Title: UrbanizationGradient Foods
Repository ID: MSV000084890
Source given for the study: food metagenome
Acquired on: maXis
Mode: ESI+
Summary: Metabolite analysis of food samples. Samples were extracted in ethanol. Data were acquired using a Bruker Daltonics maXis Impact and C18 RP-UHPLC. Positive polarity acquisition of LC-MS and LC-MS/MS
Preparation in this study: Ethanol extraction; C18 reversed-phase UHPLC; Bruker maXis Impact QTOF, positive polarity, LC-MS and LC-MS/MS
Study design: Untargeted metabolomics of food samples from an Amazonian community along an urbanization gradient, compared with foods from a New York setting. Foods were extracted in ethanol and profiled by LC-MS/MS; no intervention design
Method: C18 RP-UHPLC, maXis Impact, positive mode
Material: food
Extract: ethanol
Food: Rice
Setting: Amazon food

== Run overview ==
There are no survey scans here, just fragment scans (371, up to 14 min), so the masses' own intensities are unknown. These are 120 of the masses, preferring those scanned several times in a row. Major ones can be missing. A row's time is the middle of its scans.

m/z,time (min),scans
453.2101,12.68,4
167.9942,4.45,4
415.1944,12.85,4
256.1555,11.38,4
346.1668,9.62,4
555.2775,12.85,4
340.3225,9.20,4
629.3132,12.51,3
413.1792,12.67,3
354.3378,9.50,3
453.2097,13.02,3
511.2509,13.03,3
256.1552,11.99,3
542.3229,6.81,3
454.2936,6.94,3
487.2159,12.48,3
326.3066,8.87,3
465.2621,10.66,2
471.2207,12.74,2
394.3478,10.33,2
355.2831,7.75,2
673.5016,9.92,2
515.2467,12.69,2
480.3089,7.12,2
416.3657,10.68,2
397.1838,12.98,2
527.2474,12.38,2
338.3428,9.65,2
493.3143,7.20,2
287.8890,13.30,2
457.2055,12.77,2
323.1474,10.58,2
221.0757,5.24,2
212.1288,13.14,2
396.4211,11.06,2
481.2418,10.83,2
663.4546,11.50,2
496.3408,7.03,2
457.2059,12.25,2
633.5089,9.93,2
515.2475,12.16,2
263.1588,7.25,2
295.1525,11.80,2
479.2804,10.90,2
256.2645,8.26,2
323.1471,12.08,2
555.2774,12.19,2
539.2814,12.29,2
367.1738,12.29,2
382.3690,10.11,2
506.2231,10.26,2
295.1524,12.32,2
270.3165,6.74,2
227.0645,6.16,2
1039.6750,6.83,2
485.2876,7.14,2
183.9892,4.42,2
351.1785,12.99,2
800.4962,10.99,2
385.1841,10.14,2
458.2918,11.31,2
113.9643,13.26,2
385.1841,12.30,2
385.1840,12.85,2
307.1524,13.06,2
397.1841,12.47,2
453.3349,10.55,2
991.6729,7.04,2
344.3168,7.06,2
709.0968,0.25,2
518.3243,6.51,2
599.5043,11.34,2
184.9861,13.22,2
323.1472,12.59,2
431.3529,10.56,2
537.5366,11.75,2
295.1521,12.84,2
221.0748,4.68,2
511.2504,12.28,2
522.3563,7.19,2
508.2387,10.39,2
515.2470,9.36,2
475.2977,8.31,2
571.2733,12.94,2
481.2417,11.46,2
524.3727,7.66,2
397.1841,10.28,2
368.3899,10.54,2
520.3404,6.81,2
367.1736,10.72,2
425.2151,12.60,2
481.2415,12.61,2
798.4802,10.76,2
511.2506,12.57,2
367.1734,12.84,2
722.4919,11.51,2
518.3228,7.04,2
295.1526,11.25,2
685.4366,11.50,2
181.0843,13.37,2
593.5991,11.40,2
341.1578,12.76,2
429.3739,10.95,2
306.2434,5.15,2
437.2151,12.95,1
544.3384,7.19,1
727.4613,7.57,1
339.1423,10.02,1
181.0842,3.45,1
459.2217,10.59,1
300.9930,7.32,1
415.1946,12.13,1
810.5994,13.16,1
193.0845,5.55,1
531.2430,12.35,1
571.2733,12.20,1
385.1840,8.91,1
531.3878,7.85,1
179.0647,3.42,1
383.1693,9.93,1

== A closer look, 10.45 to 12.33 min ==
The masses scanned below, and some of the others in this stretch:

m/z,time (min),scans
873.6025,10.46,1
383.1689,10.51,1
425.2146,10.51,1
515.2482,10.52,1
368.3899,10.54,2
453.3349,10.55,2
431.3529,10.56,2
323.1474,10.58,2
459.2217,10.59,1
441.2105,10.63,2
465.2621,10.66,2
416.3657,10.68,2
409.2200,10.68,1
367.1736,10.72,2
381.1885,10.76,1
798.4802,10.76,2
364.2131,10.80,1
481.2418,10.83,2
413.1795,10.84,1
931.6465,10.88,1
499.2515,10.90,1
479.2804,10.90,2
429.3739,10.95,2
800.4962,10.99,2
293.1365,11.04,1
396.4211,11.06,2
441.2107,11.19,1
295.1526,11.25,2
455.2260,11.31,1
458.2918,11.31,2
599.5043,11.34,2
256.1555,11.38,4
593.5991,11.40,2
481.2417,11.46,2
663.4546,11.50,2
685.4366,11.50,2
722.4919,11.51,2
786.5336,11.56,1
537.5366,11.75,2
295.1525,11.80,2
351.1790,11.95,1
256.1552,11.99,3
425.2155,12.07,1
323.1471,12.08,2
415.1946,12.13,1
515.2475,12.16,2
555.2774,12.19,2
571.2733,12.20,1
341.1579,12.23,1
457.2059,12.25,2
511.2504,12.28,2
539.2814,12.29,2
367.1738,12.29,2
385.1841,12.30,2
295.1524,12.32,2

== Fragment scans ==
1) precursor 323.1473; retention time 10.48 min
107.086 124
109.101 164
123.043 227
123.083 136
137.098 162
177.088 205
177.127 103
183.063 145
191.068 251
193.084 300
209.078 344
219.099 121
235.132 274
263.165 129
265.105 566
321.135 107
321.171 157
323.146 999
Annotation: By mass alone: 107.086 C8H11+.

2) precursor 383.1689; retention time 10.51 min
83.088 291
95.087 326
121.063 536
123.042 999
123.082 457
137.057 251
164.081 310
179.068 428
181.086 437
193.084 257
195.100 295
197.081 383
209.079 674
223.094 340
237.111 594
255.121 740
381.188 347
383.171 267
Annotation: No confident match or formula.

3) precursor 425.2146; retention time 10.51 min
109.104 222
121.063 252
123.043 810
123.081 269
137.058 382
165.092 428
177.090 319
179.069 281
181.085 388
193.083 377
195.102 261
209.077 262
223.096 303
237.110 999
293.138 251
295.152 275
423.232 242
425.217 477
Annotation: Likely formula C20H34O8 ([M+Na]+, ion C20H34NaO8+). A better scan would help confirm this.
Peak assignments: m/z 121.063 C6H10NaO+; m/z 165.092 C10H13O2+; m/z 177.090 C9H14NaO2+; m/z 223.096 C10H16NaO4+; m/z 293.138 C14H22NaO5+ loss of C6H12O3; m/z 425.217 C20H34NaO8+ precursor

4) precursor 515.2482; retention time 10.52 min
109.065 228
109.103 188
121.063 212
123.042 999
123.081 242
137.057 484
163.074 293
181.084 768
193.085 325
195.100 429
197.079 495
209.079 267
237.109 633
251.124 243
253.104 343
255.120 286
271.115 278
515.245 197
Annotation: Ion formula probably C21H35N6O9+. The call may need more than this one scan.
Peak assignments: m/z 109.065 C7H9O+; m/z 163.074 C6H7N6+; m/z 193.085 C7H9N6O+; m/z 255.120 C8H19N2O7+; m/z 515.245 C21H35N6O9+ precursor

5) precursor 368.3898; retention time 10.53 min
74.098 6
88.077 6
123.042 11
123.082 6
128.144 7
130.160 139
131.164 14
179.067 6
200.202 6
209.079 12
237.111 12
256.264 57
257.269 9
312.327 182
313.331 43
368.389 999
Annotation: Likely formula C24H49NO ([M+H]+, ion C24H50NO+).

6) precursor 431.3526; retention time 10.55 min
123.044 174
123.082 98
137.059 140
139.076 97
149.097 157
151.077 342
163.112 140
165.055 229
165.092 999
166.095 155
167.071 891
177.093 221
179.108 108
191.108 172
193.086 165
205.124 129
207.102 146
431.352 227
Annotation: Ion formula probably C28H47O3+.
Ranked candidates for C28H46O3 [M+H]+: CC1=C(C)C2=C(CCC(C)(CCCC(C)CCCC(C)CCCC(C)C)O2)C(=O)C1=O 0.11; CC(=CCC1=C(O)C(C)=C(C)C(=O)C1=O)CCCC(C)CCCC(C)CCCC(C)C 0.06; Cc1c(O)cc2c(c1C)OC(C)(CCCC(C)CCCC(C)CCCC(C)C)CC2=O 0.05; Cc1c(O)cc2c(c1C=O)OC(C)(CCCC(C)CCCC(C)CCCC(C)C)CC2 0.03; none of these 0.75
Peak assignments: m/z 139.076 C8H11O2+; m/z 149.097 C10H13O+; m/z 151.077 C9H11O2+; m/z 163.112 C11H15O+; m/z 165.055 C9H9O3+; m/z 165.092 C10H13O2+; m/z 167.071 C9H11O3+; m/z 179.108 C11H15O2+; m/z 191.108 C12H15O2+; m/z 205.124 C13H17O2+; m/z 431.352 C28H47O3+ precursor

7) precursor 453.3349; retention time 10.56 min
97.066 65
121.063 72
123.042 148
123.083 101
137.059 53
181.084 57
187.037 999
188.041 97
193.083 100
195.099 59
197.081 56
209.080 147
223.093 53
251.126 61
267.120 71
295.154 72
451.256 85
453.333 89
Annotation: Ion formula probably C28H46NaO3+.
Peak assignments: m/z 97.066 C6H9O+; m/z 121.063 C6H10NaO+; m/z 187.037 C9H8NaO3+; m/z 453.333 C28H46NaO3+ precursor

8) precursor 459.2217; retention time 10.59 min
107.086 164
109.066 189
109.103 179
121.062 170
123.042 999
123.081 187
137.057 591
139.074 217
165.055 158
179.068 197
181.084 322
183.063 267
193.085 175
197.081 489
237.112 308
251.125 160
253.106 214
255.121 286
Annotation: Ion formula probably C20H36NaO10+. Another ion of the same compound would help confirm this.
Peak assignments: m/z 107.086 C8H11+; m/z 109.066 C7H9O+; m/z 109.103 C8H13+; m/z 121.062 C6H10NaO+; m/z 139.074 C6H12NaO2+; m/z 193.085 C9H14NaO3+; m/z 253.106 C11H18NaO5+

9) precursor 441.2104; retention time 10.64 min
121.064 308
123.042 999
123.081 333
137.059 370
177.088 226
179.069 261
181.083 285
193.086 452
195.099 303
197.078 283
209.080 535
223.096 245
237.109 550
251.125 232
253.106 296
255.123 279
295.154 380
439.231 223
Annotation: Likely formula C20H34O9 ([M+Na]+, ion C20H34NaO9+). A better scan would help confirm this.
Peak assignments: m/z 121.064 C6H10NaO+; m/z 193.086 C9H14NaO3+; m/z 223.096 C10H16NaO4+; m/z 253.106 C11H18NaO5+ loss of C9H16O4; m/z 255.123 C11H20NaO5+ loss of C9H14O4; m/z 295.154 C14H24NaO5+ loss of C6H10O4

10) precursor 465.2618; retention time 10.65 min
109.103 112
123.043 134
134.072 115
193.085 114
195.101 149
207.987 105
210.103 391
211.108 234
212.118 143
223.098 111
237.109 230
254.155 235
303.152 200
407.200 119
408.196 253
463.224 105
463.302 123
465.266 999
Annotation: By mass alone: 134.072 C7H8N3+.

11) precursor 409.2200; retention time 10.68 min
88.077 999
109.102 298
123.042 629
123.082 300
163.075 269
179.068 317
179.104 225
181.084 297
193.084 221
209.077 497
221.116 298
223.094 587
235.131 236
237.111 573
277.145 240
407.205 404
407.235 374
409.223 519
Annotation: Likely formula C20H34O7 ([M+Na]+, ion C20H34NaO7+). A better scan would help confirm this.
Peak assignments: m/z 109.102 C8H13+; m/z 163.075 C8H12NaO2+; m/z 193.084 C9H14NaO3+; m/z 221.116 C11H18NaO3+ loss of C9H16O4; m/z 235.131 C12H20NaO3+ loss of C8H14O4; m/z 409.223 C20H34NaO7+ precursor

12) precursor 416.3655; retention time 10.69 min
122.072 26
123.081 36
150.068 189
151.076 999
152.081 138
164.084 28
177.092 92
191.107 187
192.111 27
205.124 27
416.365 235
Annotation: Ranked ion formulas (unconfirmed): C24H51NO2P+ 0.09.

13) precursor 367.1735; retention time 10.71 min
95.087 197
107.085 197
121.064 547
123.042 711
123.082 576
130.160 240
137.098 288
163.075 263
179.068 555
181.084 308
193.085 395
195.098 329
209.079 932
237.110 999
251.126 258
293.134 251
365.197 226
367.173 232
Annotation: Ion formula probably C17H28NaO7+. A better scan would help confirm this.

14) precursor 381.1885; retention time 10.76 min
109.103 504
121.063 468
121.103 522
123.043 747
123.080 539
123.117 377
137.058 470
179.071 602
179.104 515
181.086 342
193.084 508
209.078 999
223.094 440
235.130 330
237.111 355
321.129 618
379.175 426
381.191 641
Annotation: Ion formula probably C18H30NaO7+. The call may need more than this one scan.

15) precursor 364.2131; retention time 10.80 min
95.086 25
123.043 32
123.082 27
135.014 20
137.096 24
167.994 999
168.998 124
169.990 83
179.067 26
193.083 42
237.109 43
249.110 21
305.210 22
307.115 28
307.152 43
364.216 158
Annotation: Likely formula C21H33NS2 ([M+H]+, ion C21H34NS2+).
Ranked candidates for C21H33NS2 [M+H]+: CCCCCCCCCCCCCCSc1nc2ccccc2s1 (in silico) 0.20; none of these 0.80
Peak assignments: m/z 167.994 C7H6NS2+ loss of C14H28; m/z 364.216 C21H34NS2+ precursor

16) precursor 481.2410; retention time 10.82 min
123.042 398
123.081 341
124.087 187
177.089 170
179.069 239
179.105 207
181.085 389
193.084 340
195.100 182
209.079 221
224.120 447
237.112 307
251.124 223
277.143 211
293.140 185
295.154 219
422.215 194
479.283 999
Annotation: By mass alone: 124.087 C6H10N3+.

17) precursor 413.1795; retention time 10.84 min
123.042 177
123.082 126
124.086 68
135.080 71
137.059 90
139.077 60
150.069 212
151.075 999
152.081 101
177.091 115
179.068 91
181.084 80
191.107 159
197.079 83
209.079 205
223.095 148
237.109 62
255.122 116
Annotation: By mass alone: 139.077 C8H11O2+.

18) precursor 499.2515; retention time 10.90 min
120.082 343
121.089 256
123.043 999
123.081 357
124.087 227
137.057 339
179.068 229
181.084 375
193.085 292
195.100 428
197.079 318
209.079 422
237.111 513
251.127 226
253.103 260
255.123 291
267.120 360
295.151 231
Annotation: By mass alone: 120.082 C8H10N+. Often a marker: 120.082 (phenylalanine immonium); isomers are possible.

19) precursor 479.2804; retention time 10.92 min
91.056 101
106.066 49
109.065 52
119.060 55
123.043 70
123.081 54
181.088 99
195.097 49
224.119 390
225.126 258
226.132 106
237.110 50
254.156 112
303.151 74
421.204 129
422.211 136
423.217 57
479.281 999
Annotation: By mass alone: 109.065 C7H9O+, 106.066 C7H8N+.

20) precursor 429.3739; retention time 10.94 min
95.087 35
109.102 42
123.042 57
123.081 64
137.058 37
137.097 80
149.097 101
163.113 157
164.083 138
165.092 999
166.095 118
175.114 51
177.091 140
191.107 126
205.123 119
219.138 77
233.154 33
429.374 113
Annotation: Likely formula C29H48O2 ([M+H]+, ion C29H49O2+). Likely class: Prenol lipids.
Peak assignments: m/z 109.102 C8H13+; m/z 137.097 C9H13O+; m/z 149.097 C10H13O+; m/z 163.113 C11H15O+; m/z 165.092 C10H13O2+; m/z 175.114 C12H15O+; m/z 191.107 C12H15O2+; m/z 205.123 C13H17O2+; m/z 429.374 C29H49O2+ precursor

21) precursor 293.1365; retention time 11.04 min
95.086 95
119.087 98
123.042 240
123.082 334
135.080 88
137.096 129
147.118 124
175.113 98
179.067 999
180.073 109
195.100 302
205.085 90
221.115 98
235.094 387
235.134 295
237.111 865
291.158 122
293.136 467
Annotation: By mass alone: 147.118 C11H15+, 95.086 C7H11+.

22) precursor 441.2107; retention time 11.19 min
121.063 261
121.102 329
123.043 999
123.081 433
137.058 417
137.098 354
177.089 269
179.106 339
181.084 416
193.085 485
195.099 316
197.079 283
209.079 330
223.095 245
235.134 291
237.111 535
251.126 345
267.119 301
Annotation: By mass alone: 137.098 C9H13O+, 121.102 C9H13+.

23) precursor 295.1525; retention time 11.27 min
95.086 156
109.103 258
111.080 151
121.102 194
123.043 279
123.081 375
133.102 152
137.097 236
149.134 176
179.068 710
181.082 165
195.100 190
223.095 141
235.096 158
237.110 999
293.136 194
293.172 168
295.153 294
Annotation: By mass alone: 149.134 C11H17+, 137.097 C9H13O+, 133.102 C10H13+, 121.102 C9H13+, 109.103 C8H13+, 95.086 C7H11+.

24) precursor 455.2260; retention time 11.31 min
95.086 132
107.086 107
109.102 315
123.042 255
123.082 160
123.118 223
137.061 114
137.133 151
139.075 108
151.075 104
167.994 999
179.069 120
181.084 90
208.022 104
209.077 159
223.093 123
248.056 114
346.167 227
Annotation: Likely formula C21H36O9 ([M+Na]+, ion C21H36NaO9+).
Peak assignments: m/z 95.086 C7H11+; m/z 107.086 C8H11+; m/z 109.102 C8H13+; m/z 123.118 C9H15+; m/z 137.133 C10H17+; m/z 139.075 C6H12NaO2+; m/z 151.075 C7H12NaO2+

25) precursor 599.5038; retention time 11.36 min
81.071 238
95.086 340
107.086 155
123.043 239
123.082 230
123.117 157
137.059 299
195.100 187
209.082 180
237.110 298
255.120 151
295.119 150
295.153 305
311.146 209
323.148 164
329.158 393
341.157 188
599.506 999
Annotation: The ion is C39H67O4+. A better scan would help confirm this.

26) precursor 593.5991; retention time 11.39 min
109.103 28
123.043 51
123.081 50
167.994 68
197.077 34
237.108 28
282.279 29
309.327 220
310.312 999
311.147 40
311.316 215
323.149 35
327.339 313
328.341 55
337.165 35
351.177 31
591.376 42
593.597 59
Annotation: [M+H]+ of C38H76N2O2; a weak lead is CCCCCCCCCCCCCCCCCC(=O)NCCNC(=O)CCCCCCCCCCCCCCCCC or something close to it. A better scan would help confirm this.
Peak assignments: m/z 310.312 C20H40NO+; m/z 327.339 C20H43N2O+; m/z 593.597 C38H77N2O2+ precursor

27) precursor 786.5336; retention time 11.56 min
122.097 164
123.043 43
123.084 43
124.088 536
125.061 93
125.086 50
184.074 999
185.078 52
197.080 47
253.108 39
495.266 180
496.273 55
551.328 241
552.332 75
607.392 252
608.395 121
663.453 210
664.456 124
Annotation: By mass alone: 125.061 C7H9O2+, 124.088 C6H10N3+, 122.097 C8H12N+.

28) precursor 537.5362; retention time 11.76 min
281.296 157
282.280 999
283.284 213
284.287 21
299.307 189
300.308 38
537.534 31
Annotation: [M+H]+ of C34H68N2O2; a weak lead is N-[2-(hexadecanoylamino)ethyl]hexadecanamide, CCCCCCCCCCCCCCCC(=O)NCCNC(=O)CCCCCCCCCCCCCCC or something close to it. Likely class: Fatty Acyls.
Peak assignments: m/z 282.280 C18H36NO+; m/z 299.307 C18H39N2O+; m/z 537.534 C34H69N2O2+ precursor

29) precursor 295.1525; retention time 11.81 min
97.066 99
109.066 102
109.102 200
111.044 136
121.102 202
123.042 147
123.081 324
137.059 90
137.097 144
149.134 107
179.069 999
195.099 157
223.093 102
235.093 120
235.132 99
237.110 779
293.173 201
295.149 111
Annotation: By mass alone: 149.134 C11H17+, 137.097 C9H13O+, 121.102 C9H13+, 109.102 C8H13+, 109.066 C7H9O+, 97.066 C6H9O+.

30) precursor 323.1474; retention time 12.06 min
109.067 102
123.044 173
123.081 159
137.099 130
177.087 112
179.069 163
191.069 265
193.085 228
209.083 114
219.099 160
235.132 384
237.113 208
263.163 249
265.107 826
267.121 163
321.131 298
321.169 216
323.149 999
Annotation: Likely formula C15H24O6 ([M+Na]+, ion C15H24NaO6+). A better scan would help confirm this.
Peak assignments: m/z 191.069 C9H12NaO3+ loss of C6H12O3; m/z 193.085 C9H14NaO3+ loss of C6H10O3; m/z 235.132 C12H20NaO3+ loss of C3H4O3; m/z 265.107 C12H18NaO5+ loss of C3H6O; m/z 323.149 C15H24NaO6+ precursor

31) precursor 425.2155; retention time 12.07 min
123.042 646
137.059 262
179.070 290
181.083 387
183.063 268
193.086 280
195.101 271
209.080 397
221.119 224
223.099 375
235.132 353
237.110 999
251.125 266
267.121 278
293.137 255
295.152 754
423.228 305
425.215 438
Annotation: Likely formula C20H34O8 ([M+Na]+, ion C20H34NaO8+). A better scan would help confirm this.
Peak assignments: m/z 183.063 C7H12NaO4+; m/z 193.086 C11H13O3+; m/z 221.119 C13H17O3+; m/z 223.099 C12H15O4+; m/z 235.132 C12H20NaO3+ loss of C8H14O5; m/z 267.121 C12H20NaO5+ loss of C8H14O3; m/z 425.215 C20H34NaO8+ precursor

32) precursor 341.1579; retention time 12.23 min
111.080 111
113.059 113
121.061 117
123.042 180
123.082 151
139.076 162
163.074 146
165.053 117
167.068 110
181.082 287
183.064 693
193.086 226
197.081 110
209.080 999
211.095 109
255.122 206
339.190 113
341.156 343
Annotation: Ion formula probably C15H26NaO7+. Another ion of the same compound would help confirm this.
Peak assignments: m/z 139.076 C8H11O2+; m/z 163.074 C8H12NaO2+ loss of C7H14O5; m/z 165.053 C7H10NaO3+ loss of C8H16O4; m/z 183.064 C7H12NaO4+ loss of C8H14O3; m/z 211.095 C9H16NaO4+ loss of C6H10O3; m/z 255.122 C11H20NaO5+ loss of C4H6O2; m/z 341.156 C15H26NaO7+ precursor

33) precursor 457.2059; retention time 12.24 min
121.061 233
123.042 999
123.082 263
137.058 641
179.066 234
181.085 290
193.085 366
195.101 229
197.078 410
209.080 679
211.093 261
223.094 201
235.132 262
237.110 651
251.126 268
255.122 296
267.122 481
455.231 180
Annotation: Likely formula C20H34O10 ([M+Na]+, ion C20H34NaO10+). A better scan would help confirm this.
Peak assignments: m/z 193.085 C9H14NaO3+; m/z 235.132 C12H20NaO3+; m/z 255.122 C11H20NaO5+; m/z 267.122 C12H20NaO5+ loss of C8H14O5

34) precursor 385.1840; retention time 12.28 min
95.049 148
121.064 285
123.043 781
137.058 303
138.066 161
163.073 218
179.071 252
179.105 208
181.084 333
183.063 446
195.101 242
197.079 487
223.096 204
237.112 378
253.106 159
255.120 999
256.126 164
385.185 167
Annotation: Ion formula probably C17H30NaO8+.
Peak assignments: m/z 95.049 C6H7O+; m/z 121.064 C6H10NaO+; m/z 179.105 C9H16NaO2+; m/z 223.096 C10H16NaO4+ loss of C7H14O4; m/z 253.106 C11H18NaO5+ loss of C6H12O3; m/z 385.185 C17H30NaO8+ precursor

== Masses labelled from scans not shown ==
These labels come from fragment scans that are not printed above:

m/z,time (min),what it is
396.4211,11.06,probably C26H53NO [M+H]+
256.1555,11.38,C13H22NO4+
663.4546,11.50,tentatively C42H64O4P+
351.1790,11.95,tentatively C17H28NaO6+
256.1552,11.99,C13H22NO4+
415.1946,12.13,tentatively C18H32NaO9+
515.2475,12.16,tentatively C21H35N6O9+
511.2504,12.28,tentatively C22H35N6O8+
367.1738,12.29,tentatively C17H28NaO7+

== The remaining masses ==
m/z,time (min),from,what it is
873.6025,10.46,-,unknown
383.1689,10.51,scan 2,unknown
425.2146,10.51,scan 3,probably C20H34O8 [M+Na]+
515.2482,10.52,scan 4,tentatively C21H35N6O9+
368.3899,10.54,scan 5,probably C24H49NO [M+H]+
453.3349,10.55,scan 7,tentatively C28H46NaO3+
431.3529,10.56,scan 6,tentatively C28H47O3+
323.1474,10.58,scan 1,unknown
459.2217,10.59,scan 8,tentatively C20H36NaO10+
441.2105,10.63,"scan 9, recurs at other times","probably C20H34O9 [M+Na]+ (perhaps background, or a peak's tail)"
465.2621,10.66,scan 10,unknown
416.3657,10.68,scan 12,unknown
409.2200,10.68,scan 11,probably C20H34O7 [M+Na]+
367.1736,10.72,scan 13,tentatively C17H28NaO7+
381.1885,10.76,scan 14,tentatively C18H30NaO7+
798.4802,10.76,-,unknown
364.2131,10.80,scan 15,probably C21H33NS2 [M+H]+
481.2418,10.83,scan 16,unknown
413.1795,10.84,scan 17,unknown
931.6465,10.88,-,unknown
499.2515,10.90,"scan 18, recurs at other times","unknown (perhaps background, or a peak's tail)"
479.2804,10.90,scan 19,unknown
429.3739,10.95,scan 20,probably C29H48O2 [M+H]+
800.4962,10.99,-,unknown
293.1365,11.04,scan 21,unknown
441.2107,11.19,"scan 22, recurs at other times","unknown (perhaps background, or a peak's tail)"
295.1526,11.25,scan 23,unknown
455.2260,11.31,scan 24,probably C21H36O9 [M+Na]+
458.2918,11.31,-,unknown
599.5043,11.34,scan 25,probably C39H67O4+
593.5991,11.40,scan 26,"tentatively CCCCCCCCCCCCCCCCCC(=O)NCCNC(=O)CCCCCCCCCCCCCCCCC or an isomer, C38H76N2O2 [M+H]+, usually a lab contaminant"
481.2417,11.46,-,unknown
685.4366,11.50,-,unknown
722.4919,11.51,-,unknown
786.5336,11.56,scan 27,unknown
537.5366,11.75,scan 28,"tentatively N-[2-(hexadecanoylamino)ethyl]hexadecanamide or an isomer, C34H68N2O2 [M+H]+, usually a lab contaminant"
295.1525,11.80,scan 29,unknown
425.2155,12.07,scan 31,probably C20H34O8 [M+Na]+
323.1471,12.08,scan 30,probably C15H24O6 [M+Na]+
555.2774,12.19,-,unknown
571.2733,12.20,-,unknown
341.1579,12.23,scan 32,tentatively C15H26NaO7+
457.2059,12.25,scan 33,probably C20H34O10 [M+Na]+
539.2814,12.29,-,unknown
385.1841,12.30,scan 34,tentatively C17H30NaO8+
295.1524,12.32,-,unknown